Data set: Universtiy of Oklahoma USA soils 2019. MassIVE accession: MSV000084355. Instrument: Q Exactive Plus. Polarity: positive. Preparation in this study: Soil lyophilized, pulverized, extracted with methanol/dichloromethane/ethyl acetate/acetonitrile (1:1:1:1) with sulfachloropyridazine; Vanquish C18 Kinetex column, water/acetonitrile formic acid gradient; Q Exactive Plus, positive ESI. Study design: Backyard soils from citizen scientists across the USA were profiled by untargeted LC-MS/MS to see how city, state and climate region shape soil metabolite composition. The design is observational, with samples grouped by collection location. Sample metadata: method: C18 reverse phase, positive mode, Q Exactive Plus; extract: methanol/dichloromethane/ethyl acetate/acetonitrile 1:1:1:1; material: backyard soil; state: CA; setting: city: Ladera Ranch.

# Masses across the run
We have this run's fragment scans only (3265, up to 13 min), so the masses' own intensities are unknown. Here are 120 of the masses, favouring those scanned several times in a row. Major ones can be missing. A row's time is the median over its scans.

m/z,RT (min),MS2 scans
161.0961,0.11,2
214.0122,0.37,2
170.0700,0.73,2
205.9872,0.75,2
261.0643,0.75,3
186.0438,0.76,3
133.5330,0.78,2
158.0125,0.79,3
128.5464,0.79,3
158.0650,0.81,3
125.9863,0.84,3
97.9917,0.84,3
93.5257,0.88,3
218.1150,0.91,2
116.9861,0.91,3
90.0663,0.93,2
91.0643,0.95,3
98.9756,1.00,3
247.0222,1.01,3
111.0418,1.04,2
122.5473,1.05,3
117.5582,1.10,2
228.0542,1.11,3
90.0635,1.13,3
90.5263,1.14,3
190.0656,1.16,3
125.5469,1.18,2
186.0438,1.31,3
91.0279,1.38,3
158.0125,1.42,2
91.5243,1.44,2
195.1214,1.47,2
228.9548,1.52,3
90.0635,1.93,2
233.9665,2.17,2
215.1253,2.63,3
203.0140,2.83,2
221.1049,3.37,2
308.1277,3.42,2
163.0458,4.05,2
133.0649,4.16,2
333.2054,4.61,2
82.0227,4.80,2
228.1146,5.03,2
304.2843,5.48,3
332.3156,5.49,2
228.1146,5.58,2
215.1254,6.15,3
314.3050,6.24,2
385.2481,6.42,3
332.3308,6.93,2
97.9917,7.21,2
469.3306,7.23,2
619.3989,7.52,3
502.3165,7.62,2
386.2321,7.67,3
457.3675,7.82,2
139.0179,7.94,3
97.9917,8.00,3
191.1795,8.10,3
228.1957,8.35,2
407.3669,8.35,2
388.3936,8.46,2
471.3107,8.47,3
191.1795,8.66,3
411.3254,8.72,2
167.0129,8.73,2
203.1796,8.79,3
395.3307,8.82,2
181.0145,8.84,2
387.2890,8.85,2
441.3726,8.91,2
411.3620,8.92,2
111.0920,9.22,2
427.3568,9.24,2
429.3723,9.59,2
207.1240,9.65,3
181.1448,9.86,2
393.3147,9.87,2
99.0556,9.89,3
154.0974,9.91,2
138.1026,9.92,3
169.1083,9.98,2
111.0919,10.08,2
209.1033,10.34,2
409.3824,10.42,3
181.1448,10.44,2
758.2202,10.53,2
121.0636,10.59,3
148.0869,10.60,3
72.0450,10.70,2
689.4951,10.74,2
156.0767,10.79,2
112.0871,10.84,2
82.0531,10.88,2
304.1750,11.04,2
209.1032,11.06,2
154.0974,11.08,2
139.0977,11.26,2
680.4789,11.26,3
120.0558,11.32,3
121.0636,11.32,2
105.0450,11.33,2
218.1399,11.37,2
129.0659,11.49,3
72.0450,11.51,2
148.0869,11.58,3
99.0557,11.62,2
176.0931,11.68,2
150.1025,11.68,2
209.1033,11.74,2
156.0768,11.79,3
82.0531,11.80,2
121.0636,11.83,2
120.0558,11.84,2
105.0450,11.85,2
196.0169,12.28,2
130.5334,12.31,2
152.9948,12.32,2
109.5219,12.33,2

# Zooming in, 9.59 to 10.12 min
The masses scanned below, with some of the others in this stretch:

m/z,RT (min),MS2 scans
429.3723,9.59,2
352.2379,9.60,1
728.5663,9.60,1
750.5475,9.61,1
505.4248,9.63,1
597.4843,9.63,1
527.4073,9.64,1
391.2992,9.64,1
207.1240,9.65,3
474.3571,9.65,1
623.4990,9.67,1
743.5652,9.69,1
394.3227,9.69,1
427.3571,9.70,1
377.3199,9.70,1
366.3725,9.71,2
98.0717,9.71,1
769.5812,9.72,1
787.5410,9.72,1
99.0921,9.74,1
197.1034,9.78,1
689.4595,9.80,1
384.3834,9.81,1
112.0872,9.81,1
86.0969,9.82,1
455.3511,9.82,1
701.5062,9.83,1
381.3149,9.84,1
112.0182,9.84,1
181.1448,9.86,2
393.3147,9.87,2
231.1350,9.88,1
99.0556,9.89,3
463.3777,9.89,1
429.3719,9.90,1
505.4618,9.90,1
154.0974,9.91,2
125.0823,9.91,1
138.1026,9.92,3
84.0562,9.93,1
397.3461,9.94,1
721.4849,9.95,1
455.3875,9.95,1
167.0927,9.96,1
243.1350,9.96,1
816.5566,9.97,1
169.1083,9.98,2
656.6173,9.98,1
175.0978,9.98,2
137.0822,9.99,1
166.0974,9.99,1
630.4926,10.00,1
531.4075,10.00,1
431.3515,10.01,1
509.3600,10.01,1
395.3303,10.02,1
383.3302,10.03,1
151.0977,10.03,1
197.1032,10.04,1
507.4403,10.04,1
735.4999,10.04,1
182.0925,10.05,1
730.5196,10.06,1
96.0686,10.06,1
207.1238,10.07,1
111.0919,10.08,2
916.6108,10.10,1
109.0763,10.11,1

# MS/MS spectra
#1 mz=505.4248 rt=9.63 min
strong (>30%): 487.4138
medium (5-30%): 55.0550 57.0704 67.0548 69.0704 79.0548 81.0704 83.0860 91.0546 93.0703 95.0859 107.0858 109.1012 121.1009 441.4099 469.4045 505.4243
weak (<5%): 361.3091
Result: Best ion formula, uncertain: C32H57O4+. Estimated probability 0.58.
Peak assignments:
- m/z 55.0550 C4H7+
- m/z 57.0704 C4H9+
- m/z 67.0548 C5H7+
- m/z 69.0704 C5H9+
- m/z 79.0548 C6H7+
- m/z 81.0704 C6H9+
- m/z 83.0860 C6H11+
- m/z 91.0546 C7H7+
- m/z 93.0703 C7H9+
- m/z 95.0859 C7H11+
- m/z 107.0858 C8H11+
- m/z 109.1012 C8H13+
- m/z 121.1009 C9H13+
- m/z 361.3091 C24H41O2+
- m/z 441.4099 C31H53O+ (CH2O2 + H2O lost)
- m/z 469.4045 C32H53O2+ (2 H2O lost)
- m/z 487.4138 C32H55O3+ (H2O lost)
- m/z 505.4243 precursor

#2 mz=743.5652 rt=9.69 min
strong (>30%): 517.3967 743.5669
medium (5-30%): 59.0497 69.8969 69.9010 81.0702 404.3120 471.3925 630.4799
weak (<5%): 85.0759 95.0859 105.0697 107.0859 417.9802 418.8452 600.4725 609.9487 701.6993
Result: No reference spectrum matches. No confident formula. Low-mass fragments fit 107.0859 C8H11+, 105.0697 C8H9+, 95.0859 C7H11+, 85.0759 C4H9N2+, 81.0702 C6H9+, 59.0497 C3H7O+.

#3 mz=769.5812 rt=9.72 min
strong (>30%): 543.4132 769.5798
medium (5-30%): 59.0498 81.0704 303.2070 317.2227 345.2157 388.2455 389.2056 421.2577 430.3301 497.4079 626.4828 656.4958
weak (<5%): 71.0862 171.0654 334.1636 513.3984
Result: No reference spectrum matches. No confident formula. Low-mass fragments fit 81.0704 C6H9+, 71.0862 C5H11+, 59.0498 C3H7O+.

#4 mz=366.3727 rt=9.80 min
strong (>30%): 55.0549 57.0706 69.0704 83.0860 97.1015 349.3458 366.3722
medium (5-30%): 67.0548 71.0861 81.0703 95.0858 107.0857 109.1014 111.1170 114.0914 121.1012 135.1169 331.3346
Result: Ion formula C24H48NO+; adduct and structure open. Estimated probability 1.00.
Peak assignments:
- m/z 55.0549 C4H7+
- m/z 57.0706 C4H9+
- m/z 67.0548 C5H7+
- m/z 69.0704 C5H9+
- m/z 71.0861 C5H11+
- m/z 81.0703 C6H9+
- m/z 83.0860 C6H11+
- m/z 95.0858 C7H11+
- m/z 97.1015 C7H13+
- m/z 107.0857 C8H11+
- m/z 109.1014 C8H13+
- m/z 111.1170 C8H15+
- m/z 114.0914 C6H12NO+
- m/z 121.1012 C9H13+
- m/z 135.1169 C10H15+
- m/z 349.3458 C24H45O+ (NH3 lost)
- m/z 366.3722 precursor

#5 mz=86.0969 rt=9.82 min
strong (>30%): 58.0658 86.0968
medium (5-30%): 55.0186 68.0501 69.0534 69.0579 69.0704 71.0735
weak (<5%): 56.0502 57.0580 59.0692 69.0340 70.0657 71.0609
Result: Ion C5H12N+, likely [M+H]+ of C5H11N; structure open. Estimated probability 0.78.
Structure candidates for C5H11N [M+H]+, most likely first:
- pentan-3-imine, CCC(=N)CC 0.06
- pentan-2-imine, CCCC(C)=N 0.04
- something else 0.90
Peak assignments:
- m/z 56.0502 C3H6N+ (C2H6 lost)
- m/z 58.0658 C3H8N+ (C2H4 lost)
- m/z 69.0704 C5H9+ (NH3 lost)
- m/z 70.0657 C4H8N+ (CH4 lost)
- m/z 86.0968 precursor

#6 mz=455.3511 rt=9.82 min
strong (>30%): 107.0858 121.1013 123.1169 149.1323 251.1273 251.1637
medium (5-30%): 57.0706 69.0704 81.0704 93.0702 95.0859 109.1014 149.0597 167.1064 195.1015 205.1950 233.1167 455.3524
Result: Ion formula C30H47O3+; adduct and structure open. Estimated probability 1.00.
Structure candidates for C30H46O3 [M+H]+, most likely first:
- CC1=CCCC2(CC(CC(C)C)C3=C(O2)C(C)(C)C(=O)C(C)(C)C3=O)C2CC(C)(C)C2CC1 0.04
- C=C1CCCC2(C)OC3=C(C(=O)C(C)(C)C(=O)C3(C)C)C(CC(C)C)C2CC2C1CC2(C)C 0.04
- CC(C)CC1C2=C(OC3(C)C=C4C(C(C)C)CCC(C)C4CC13)C(C)(C)C(=O)C(C)(C)C2=O 0.04
- C=C1CCC2C(CC(C)C)C3=C(OC2(C)CCC2C1CC2(C)C)C(C)(C)C(=O)C(C)(C)C3=O 0.04
- something else 0.84
Peak assignments:
- m/z 57.0706 C4H9+
- m/z 69.0704 C5H9+
- m/z 81.0704 C6H9+
- m/z 93.0702 C7H9+
- m/z 95.0859 C7H11+
- m/z 107.0858 C8H11+
- m/z 109.1014 C8H13+
- m/z 121.1013 C9H13+
- m/z 123.1169 C9H15+
- m/z 149.0597 C9H9O2+
- m/z 149.1323 C11H17+
- m/z 167.1064 C10H15O2+
- m/z 195.1015 C11H15O3+
- m/z 205.1950 C15H25+
- m/z 233.1167 C14H17O3+
- m/z 251.1637 C15H23O3+
- m/z 455.3524 precursor

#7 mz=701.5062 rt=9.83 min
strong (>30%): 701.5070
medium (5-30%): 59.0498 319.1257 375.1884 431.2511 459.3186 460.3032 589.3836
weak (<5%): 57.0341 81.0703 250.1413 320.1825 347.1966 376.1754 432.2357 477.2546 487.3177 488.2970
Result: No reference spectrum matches. No confident formula. Low-mass fragments fit 81.0703 C6H9+, 59.0498 C3H7O+, 57.0341 C3H5O+.

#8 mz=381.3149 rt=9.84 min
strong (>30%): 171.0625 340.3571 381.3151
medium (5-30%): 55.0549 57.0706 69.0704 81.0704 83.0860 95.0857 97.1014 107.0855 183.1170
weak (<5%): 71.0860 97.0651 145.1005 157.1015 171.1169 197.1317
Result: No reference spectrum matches. No confident formula. Low-mass fragments fit 171.1169 C13H15+, 157.1015 C12H13+, 107.0855 C8H11+, 97.1014 C7H13+, 97.0651 C6H9O+, 95.0857 C7H11+, 83.0860 C6H11+, 81.0704 C6H9+, 71.0860 C5H11+, 69.0704 C5H9+, 57.0706 C4H9+, 55.0549 C4H7+.

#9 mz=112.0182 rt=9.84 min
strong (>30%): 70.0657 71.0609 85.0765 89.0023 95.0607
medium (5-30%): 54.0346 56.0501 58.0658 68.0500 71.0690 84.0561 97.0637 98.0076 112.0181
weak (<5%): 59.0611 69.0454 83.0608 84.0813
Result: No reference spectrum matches. No confident formula.

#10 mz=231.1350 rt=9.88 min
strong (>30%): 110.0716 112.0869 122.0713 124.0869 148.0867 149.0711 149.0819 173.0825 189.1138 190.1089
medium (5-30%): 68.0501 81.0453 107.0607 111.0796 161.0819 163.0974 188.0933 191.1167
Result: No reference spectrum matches. Formula candidates: C11H15N6+ 0.66. Under C11H15N6+: fragment formulas: 190.1089 C9H12N5+, 189.1138 C10H13N4+, 188.0933 C9H10N5+, 173.0825 C9H9N4+, 163.0974 C8H11N4+, 161.0819 C8H9N4+, 149.0819 C7H9N4+, 148.0867 C8H10N3+, 124.0869 C6H10N3+, 122.0713 C6H8N3+, 112.0869 C5H10N3+, 110.0716 C5H8N3+, 107.0607 C6H7N2+, 81.0453 C4H5N2+, 68.0501 C4H6N+.

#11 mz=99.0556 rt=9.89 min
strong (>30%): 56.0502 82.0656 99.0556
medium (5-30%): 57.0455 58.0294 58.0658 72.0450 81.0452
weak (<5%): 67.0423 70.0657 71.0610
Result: Ion C4H7N2O+, likely [M+H]+ of C4H6N2O; structure open. Estimated probability 0.87.
Peak assignments:
- m/z 56.0502 C3H6N+ (HNCO lost)
- m/z 57.0455 C2H5N2+ (C2H2O lost)
- m/z 58.0294 C2H4NO+ (C2H3N lost)
- m/z 71.0610 C3H7N2+ (CO lost)
- m/z 72.0450 C3H6NO+ (HCN lost)
- m/z 81.0452 C4H5N2+ (H2O lost)
- m/z 99.0556 precursor

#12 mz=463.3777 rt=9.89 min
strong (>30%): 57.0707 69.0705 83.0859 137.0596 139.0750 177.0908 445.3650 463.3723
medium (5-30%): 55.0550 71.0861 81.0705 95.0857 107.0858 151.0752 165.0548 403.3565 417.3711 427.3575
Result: Ion C29H51O4+, likely [M+H]+ of C29H50O4; structure open. Estimated probability 0.86.
Structure candidates for C29H50O4 [M+H]+, most likely first:
- CC1=C(C)C(=O)C2(CCC(C)(O)CCCC(C)CCCC(C)CCCC(C)C)OC2(C)C1=O 0.12
- Alpha-Tocospiro A, CC(=O)C1(O)C(C)=C(C)C(=O)C12CCC(C)(CCCC(C)CCCC(C)CCCC(C)C)O2 0.08
- CC1=C(CCC(C)(O)CCCC(C)CCCC(C)CCCC(C)C)C(=O)C2(C)OC2(C)C1=O 0.08
- CC(=O)C12OC(C)(CCCC(C)CCCC(C)CCCC(C)C)CCC1(O)C(=O)C(C)=C2C 0.06
- CC1=C(C)C(=O)C2(CCC(C)(CCCC(C)CCCC(C)CCCC(C)C)O2)C(C)(O)C1=O 0.04
- something else 0.62
Peak assignments:
- m/z 55.0550 C4H7+
- m/z 57.0707 C4H9+
- m/z 69.0705 C5H9+
- m/z 71.0861 C5H11+
- m/z 81.0705 C6H9+
- m/z 83.0859 C6H11+
- m/z 95.0857 C7H11+
- m/z 107.0858 C8H11+
- m/z 137.0596 C8H9O2+
- m/z 139.0750 C8H11O2+
- m/z 151.0752 C9H11O2+
- m/z 165.0548 C9H9O3+
- m/z 177.0908 C11H13O2+
- m/z 403.3565 C27H47O2+ (C2H4O2 lost)
- m/z 427.3575 C29H47O2+ (2 H2O lost)

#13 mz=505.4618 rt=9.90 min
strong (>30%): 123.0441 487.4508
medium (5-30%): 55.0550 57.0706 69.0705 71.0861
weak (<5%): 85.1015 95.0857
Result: Best ion formula, uncertain: C33H61O3+. Estimated probability 0.79.
Peak assignments:
- m/z 55.0550 C4H7+
- m/z 57.0706 C4H9+
- m/z 69.0705 C5H9+
- m/z 71.0861 C5H11+
- m/z 123.0441 C7H7O2+
- m/z 487.4508 C33H59O2+ (H2O lost)

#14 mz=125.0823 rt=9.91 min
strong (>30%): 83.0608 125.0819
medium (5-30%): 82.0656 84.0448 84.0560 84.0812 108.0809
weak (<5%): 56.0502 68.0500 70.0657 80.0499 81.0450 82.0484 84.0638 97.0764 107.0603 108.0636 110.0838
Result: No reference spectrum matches. No confident formula. Low-mass fragments fit 108.0809 C7H10N+, 97.0764 C5H9N2+, 84.0812 C5H10N+, 84.0448 C4H6NO+, 83.0608 C4H7N2+, 82.0656 C5H8N+, 80.0499 C5H6N+, 70.0657 C4H8N+, 68.0500 C4H6N+, 56.0502 C3H6N+.

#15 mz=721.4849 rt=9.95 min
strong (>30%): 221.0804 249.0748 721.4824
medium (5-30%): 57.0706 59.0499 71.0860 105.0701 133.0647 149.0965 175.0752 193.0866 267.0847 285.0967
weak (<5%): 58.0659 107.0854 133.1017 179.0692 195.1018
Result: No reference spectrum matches. No confident formula. Low-mass fragments fit 149.0965 C10H13O+, 133.1017 C10H13+, 107.0854 C8H11+, 105.0701 C8H9+, 71.0860 C5H11+, 59.0499 C3H7O+, 58.0659 C3H8N+, 57.0706 C4H9+.

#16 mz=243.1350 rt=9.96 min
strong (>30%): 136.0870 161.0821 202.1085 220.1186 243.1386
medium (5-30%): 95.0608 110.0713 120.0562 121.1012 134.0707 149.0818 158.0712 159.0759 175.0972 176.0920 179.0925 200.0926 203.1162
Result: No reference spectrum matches. No confident formula. Low-mass fragments fit 159.0759 C6H11N2O3+, 158.0712 C9H8N3+, 136.0870 C7H10N3+, 134.0707 C7H8N3+, 121.1012 C9H13+, 110.0713 C5H8N3+, 95.0608 C5H7N2+.

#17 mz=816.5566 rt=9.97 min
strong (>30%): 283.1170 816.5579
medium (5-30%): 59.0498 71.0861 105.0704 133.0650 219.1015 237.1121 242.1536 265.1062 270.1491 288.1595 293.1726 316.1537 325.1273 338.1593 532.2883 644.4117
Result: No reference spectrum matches. No confident formula. Low-mass fragments fit 105.0704 C8H9+, 71.0861 C5H11+, 59.0498 C3H7O+.

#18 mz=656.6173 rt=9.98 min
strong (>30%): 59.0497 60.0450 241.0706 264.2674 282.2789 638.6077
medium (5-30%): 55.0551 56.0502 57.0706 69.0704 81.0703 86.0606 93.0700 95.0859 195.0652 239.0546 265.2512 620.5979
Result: Ion C40H82NO5+, likely [M+H]+ of C40H81NO5; structure open. Estimated probability 0.99.
Peak assignments:
- m/z 55.0551 C4H7+
- m/z 56.0502 C3H6N+
- m/z 57.0706 C4H9+
- m/z 59.0497 C3H7O+
- m/z 60.0450 C2H6NO+
- m/z 69.0704 C5H9+
- m/z 81.0703 C6H9+
- m/z 86.0606 C4H8NO+
- m/z 93.0700 C7H9+
- m/z 95.0859 C7H11+
- m/z 282.2789 C18H36NO+
- m/z 620.5979 C40H78NO3+ (2 H2O lost)
- m/z 638.6077 C40H80NO4+ (H2O lost)

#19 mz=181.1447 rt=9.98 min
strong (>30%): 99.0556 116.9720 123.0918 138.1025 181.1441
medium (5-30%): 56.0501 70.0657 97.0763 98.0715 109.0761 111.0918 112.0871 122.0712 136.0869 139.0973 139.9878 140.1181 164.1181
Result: Best ion formula, uncertain: C9H17N4+. Estimated probability 0.68.
Peak assignments:
- m/z 56.0501 C3H6N+
- m/z 70.0657 C4H8N+
- m/z 97.0763 C5H9N2+ (C4H8N2 lost)
- m/z 98.0715 C4H8N3+ (C5H9N lost)
- m/z 109.0761 C6H9N2+ (C3H8N2 lost)
- m/z 111.0918 C6H11N2+ (C3H6N2 lost)
- m/z 112.0871 C5H10N3+ (C4H7N lost)
- m/z 122.0712 C6H8N3+ (C3H9N lost)
- m/z 123.0918 C7H11N2+ (C2H6N2 lost)
- m/z 136.0869 C7H10N3+ (C2H7N lost)
- m/z 138.1025 C7H12N3+ (C2H5N lost)
- m/z 139.0973 C6H11N4+ (C3H6 lost)
- m/z 140.1181 C7H14N3+ (C2H3N lost)
- m/z 164.1181 C9H14N3+ (NH3 lost)
- m/z 181.1441 precursor

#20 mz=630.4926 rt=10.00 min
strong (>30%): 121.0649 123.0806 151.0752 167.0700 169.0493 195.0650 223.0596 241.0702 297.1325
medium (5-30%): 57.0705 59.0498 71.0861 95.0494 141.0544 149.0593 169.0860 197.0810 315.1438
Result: Ion C35H68NO8+, likely [M+NH4]+ of C35H64O8; structure open. Estimated probability 0.78.
Peak assignments:
- m/z 57.0705 C4H9+
- m/z 59.0498 C3H7O+
- m/z 71.0861 C5H11+
- m/z 95.0494 C6H7O+
- m/z 121.0649 C8H9O+
- m/z 123.0806 C8H11O+
- m/z 141.0544 C7H9O3+
- m/z 149.0593 C9H9O2+
- m/z 151.0752 C9H11O2+
- m/z 167.0700 C9H11O3+
- m/z 169.0493 C8H9O4+
- m/z 169.0860 C9H13O3+
- m/z 195.0650 C10H11O4+
- m/z 197.0810 C10H13O4+
- m/z 223.0596 C11H11O5+
- m/z 241.0702 C11H13O6+
- m/z 297.1325 C15H21O6+
- m/z 315.1438 C15H23O7+

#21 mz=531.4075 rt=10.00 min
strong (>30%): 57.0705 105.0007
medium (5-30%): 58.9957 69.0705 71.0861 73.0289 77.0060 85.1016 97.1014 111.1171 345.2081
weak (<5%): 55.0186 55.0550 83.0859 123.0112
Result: [M+H]+ of C30H58O5S; probably CCCCCCCCCCCCOC(=O)CCSCCC(=O)OCCCCCCC(O)CCCCC or a near isomer. Estimated probability 0.87.
Peak assignments:
- m/z 55.0186 C3H3O+
- m/z 55.0550 C4H7+
- m/z 57.0705 C4H9+
- m/z 58.9957 C2H3S+
- m/z 69.0705 C5H9+
- m/z 71.0861 C5H11+
- m/z 73.0289 C3H5O2+
- m/z 77.0060 C2H5OS+
- m/z 83.0859 C6H11+
- m/z 85.1016 C6H13+
- m/z 97.1014 C7H13+
- m/z 105.0007 C3H5O2S+
- m/z 111.1171 C8H15+
- m/z 123.0112 C3H7O3S+

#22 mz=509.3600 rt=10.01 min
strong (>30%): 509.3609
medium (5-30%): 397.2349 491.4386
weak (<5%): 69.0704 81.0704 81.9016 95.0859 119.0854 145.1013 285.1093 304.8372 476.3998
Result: Best ion formula, uncertain: C31H50NaO4+. Estimated probability 0.65.
Peak assignments:
- m/z 69.0704 C5H9+
- m/z 81.0704 C6H9+
- m/z 95.0859 C7H11+
- m/z 119.0854 C9H11+
- m/z 145.1013 C11H13+
- m/z 285.1093 C15H18NaO4+
- m/z 397.2349 C23H34NaO4+
- m/z 509.3609 precursor

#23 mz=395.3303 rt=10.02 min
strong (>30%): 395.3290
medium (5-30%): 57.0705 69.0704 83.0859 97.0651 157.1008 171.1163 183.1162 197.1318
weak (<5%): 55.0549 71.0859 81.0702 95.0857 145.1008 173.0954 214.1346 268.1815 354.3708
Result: [M+H]+ of C28H42O; best candidate, uncertain: CC(C)C(C)CCC(C)C1CCC2=C3C=CC4=CC(=O)CCC4(C)C3CCC21C. Estimated probability 0.60. Likely class: Steroids and steroid derivatives.
Structure candidates for C28H42O [M+H]+, most likely first:
- CC(C)C(C)CCC(C)C1CCC2=C3C=CC4=CC(=O)CCC4(C)C3CCC21C 0.60
- something else 0.40
Peak assignments:
- m/z 55.0549 C4H7+
- m/z 57.0705 C4H9+
- m/z 69.0704 C5H9+
- m/z 71.0859 C5H11+
- m/z 81.0702 C6H9+
- m/z 83.0859 C6H11+
- m/z 95.0857 C7H11+
- m/z 97.0651 C6H9O+
- m/z 145.1008 C11H13+
- m/z 157.1008 C12H13+
- m/z 171.1163 C13H15+
- m/z 173.0954 C12H13O+
- m/z 183.1162 C14H15+
- m/z 197.1318 C15H17+
- m/z 214.1346 C15H18O+•
- m/z 268.1815 C19H24O+•
- m/z 395.3290 precursor

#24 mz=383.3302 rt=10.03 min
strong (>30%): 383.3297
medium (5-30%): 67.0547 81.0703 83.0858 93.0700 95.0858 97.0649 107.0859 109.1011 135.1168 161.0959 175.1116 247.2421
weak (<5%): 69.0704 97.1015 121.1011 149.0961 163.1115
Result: Ion C27H43O+, likely [M+H]+ of C27H42O; structure open. Estimated probability 0.82.
Structure candidates for C27H42O [M+H]+, most likely first:
- 3,5-cholestadien-7-one, CC(C)CCCC(C)C1CCC2C3C(=O)C=C4C=CCCC4(C)C3CCC12C 0.20
- CC(C)CCCC(C)C1CCC2C3=CC=C4CC(=O)CCC4(C)C3CCC21C 0.18
- something else 0.62
Peak assignments:
- m/z 67.0547 C5H7+
- m/z 69.0704 C5H9+
- m/z 81.0703 C6H9+
- m/z 83.0858 C6H11+
- m/z 93.0700 C7H9+
- m/z 95.0858 C7H11+
- m/z 97.0649 C6H9O+
- m/z 97.1015 C7H13+
- m/z 107.0859 C8H11+
- m/z 109.1011 C8H13+
- m/z 121.1011 C9H13+
- m/z 135.1168 C10H15+
- m/z 149.0961 C10H13O+
- m/z 161.0959 C11H13O+
- m/z 163.1115 C11H15O+
- m/z 175.1116 C12H15O+
- m/z 247.2421 C18H31+
- m/z 383.3297 precursor

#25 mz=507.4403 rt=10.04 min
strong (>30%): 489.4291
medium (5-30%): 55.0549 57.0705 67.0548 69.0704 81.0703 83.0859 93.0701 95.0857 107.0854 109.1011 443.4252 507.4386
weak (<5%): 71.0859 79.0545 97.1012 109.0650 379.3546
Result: Ion formula C32H59O4+; adduct and structure open. Estimated probability 0.92.
Peak assignments:
- m/z 55.0549 C4H7+
- m/z 57.0705 C4H9+
- m/z 67.0548 C5H7+
- m/z 69.0704 C5H9+
- m/z 71.0859 C5H11+
- m/z 81.0703 C6H9+
- m/z 83.0859 C6H11+
- m/z 93.0701 C7H9+
- m/z 95.0857 C7H11+
- m/z 97.1012 C7H13+
- m/z 107.0854 C8H11+
- m/z 109.1011 C8H13+
- m/z 443.4252 C31H55O+ (CH2O2 + H2O lost)
- m/z 489.4291 C32H57O3+ (H2O lost)
- m/z 507.4386 precursor

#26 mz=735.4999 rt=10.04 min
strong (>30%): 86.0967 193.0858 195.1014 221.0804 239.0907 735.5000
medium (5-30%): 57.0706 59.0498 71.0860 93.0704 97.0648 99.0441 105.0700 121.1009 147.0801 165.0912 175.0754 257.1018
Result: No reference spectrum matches. No confident formula. Low-mass fragments fit 121.1009 C9H13+, 105.0700 C8H9+, 99.0441 C5H7O2+, 97.0648 C6H9O+, 93.0704 C7H9+, 86.0967 C5H12N+, 71.0860 C5H11+, 59.0498 C3H7O+, 57.0706 C4H9+.

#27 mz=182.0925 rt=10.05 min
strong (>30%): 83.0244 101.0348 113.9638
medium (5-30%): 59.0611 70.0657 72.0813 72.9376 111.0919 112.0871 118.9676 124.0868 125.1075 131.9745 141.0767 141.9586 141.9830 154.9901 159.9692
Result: Best ion formula, uncertain: C8H12N3O2+. A better scan would help confirm this. Estimated probability 0.75.
Structure candidates for C8H11N3O2 [M+H]+, most likely first:
- CC(=O)C(=O)NCCc1cnc[nH]1 (in silico) 0.10
- 2-(ethenylamino)-3-(1H-imidazol-5-yl)propanoic acid, C=CNC(Cc1cnc[nH]1)C(=O)O 0.04
- something else 0.86
Peak assignments:
- m/z 59.0611 C2H7N2+
- m/z 70.0657 C4H8N+
- m/z 72.0813 C4H10N+
- m/z 83.0244 C3H3N2O+ (C5H9NO lost)
- m/z 101.0348 C3H5N2O2+ (C5H7N lost)
- m/z 111.0919 C6H11N2+ (C2HNO2 lost)
- m/z 112.0871 C5H10N3+ (C3H2O2 lost)
- m/z 124.0868 C6H10N3+ (C2H2O2 lost)

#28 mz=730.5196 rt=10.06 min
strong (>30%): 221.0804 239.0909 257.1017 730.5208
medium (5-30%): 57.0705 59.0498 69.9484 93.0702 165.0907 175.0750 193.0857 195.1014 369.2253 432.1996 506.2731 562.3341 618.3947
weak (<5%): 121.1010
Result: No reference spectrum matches. No confident formula. Low-mass fragments fit 121.1010 C9H13+, 93.0702 C7H9+, 59.0498 C3H7O+, 57.0705 C4H9+.

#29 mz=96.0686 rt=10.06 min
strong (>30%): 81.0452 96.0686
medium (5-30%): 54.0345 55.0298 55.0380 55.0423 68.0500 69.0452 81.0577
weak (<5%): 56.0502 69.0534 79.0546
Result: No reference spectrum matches. No confident formula. Low-mass fragments fit 81.0452 C4H5N2+, 69.0452 C3H5N2+, 68.0500 C4H6N+, 56.0502 C3H6N+, 55.0298 C2H3N2+, 54.0345 C3H4N+.

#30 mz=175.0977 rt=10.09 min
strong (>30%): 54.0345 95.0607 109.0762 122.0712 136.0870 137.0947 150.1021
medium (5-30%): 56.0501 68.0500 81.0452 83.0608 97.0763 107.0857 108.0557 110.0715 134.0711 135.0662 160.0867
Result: Ion formula C9H11N4+; adduct and structure open. A better scan would help confirm this. Estimated probability 0.98.
Peak assignments:
- m/z 54.0345 C3H4N+
- m/z 56.0501 C3H6N+
- m/z 68.0500 C4H6N+
- m/z 81.0452 C4H5N2+ (C5H6N2 lost)
- m/z 83.0608 C4H7N2+ (C5H4N2 lost)
- m/z 95.0607 C5H7N2+ (C4H4N2 lost)
- m/z 97.0763 C5H9N2+ (C4H2N2 lost)
- m/z 108.0557 C5H6N3+ (C4H5N lost)
- m/z 109.0762 C6H9N2+ (C3H2N2 lost)
- m/z 110.0715 C5H8N3+ (C4H3N lost)
- m/z 122.0712 C6H8N3+ (C3H3N lost)
- m/z 134.0711 C7H8N3+ (C2H3N lost)
- m/z 135.0662 C6H7N4+ (C3H4 lost)
- m/z 136.0870 C7H10N3+ (C2HN lost)

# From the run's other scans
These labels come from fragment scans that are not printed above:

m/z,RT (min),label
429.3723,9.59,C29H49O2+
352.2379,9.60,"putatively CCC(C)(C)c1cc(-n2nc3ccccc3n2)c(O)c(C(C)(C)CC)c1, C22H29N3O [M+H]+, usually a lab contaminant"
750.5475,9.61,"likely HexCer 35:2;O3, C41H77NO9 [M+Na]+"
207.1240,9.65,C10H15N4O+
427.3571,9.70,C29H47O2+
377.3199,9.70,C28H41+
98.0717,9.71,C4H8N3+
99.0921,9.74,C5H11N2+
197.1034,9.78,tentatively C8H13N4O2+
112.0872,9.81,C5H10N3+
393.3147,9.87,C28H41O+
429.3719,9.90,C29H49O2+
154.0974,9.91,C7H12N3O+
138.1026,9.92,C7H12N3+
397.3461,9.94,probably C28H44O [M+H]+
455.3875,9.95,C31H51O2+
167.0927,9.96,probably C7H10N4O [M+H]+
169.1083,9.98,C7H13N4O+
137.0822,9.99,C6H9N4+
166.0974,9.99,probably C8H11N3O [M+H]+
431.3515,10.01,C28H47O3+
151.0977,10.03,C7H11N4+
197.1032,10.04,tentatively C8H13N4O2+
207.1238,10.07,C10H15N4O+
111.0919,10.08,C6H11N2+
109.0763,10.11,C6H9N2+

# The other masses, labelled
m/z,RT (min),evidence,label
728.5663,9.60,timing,probably [M+H]+ of the molecule that gives 750.5475 (likely HexCer 35:2;O3)
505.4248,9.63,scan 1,tentatively C32H57O4+
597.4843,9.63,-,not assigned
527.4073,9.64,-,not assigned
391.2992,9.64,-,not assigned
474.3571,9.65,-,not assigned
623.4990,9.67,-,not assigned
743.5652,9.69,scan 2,not assigned
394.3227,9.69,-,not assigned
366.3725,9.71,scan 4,C24H48NO+
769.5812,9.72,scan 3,not assigned
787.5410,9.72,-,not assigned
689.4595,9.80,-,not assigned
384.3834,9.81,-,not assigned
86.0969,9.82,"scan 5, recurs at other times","probably C5H11N [M+H]+ (perhaps background, or a peak's tail)"
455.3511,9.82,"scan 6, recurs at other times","C30H47O3+ (perhaps background, or a peak's tail)"
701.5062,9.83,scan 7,not assigned
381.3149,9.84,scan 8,not assigned
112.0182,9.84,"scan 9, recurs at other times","not assigned (perhaps background, or a peak's tail)"
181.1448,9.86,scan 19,tentatively C9H17N4+
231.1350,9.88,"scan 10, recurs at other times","not assigned (perhaps background, or a peak's tail)"
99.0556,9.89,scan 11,probably C4H6N2O [M+H]+
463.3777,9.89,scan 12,probably C29H50O4 [M+H]+
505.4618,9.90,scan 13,tentatively C33H61O3+
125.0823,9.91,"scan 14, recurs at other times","not assigned (perhaps background, or a peak's tail)"
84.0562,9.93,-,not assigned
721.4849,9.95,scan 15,not assigned
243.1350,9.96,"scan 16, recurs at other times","not assigned (perhaps background, or a peak's tail)"
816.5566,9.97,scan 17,not assigned
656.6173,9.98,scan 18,probably C40H81NO5 [M+H]+
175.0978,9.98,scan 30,probably C9H11N4+
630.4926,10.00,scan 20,probably C35H64O8 [M+NH4]+
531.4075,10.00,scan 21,"likely CCCCCCCCCCCCOC(=O)CCSCCC(=O)OCCCCCCC(O)CCCCC or an isomer, C30H58O5S [M+H]+, usually a lab contaminant"
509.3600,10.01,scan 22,tentatively C31H50NaO4+
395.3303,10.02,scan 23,"tentatively CC(C)C(C)CCC(C)C1CCC2=C3C=CC4=CC(=O)CCC4(C)C3CCC21C, C28H42O [M+H]+"
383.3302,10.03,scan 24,probably C27H42O [M+H]+
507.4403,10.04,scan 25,C32H59O4+
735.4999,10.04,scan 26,not assigned
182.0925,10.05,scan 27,tentatively C8H12N3O2+
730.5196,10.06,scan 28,not assigned
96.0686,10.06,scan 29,not assigned
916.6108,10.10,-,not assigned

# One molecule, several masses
- At 9.61 min, 2 masses probably come from one molecule, likely HexCer 35:2;O3 (C41H77NO9): 750.5475 [M+Na]+ and 728.5663 [M+H]+.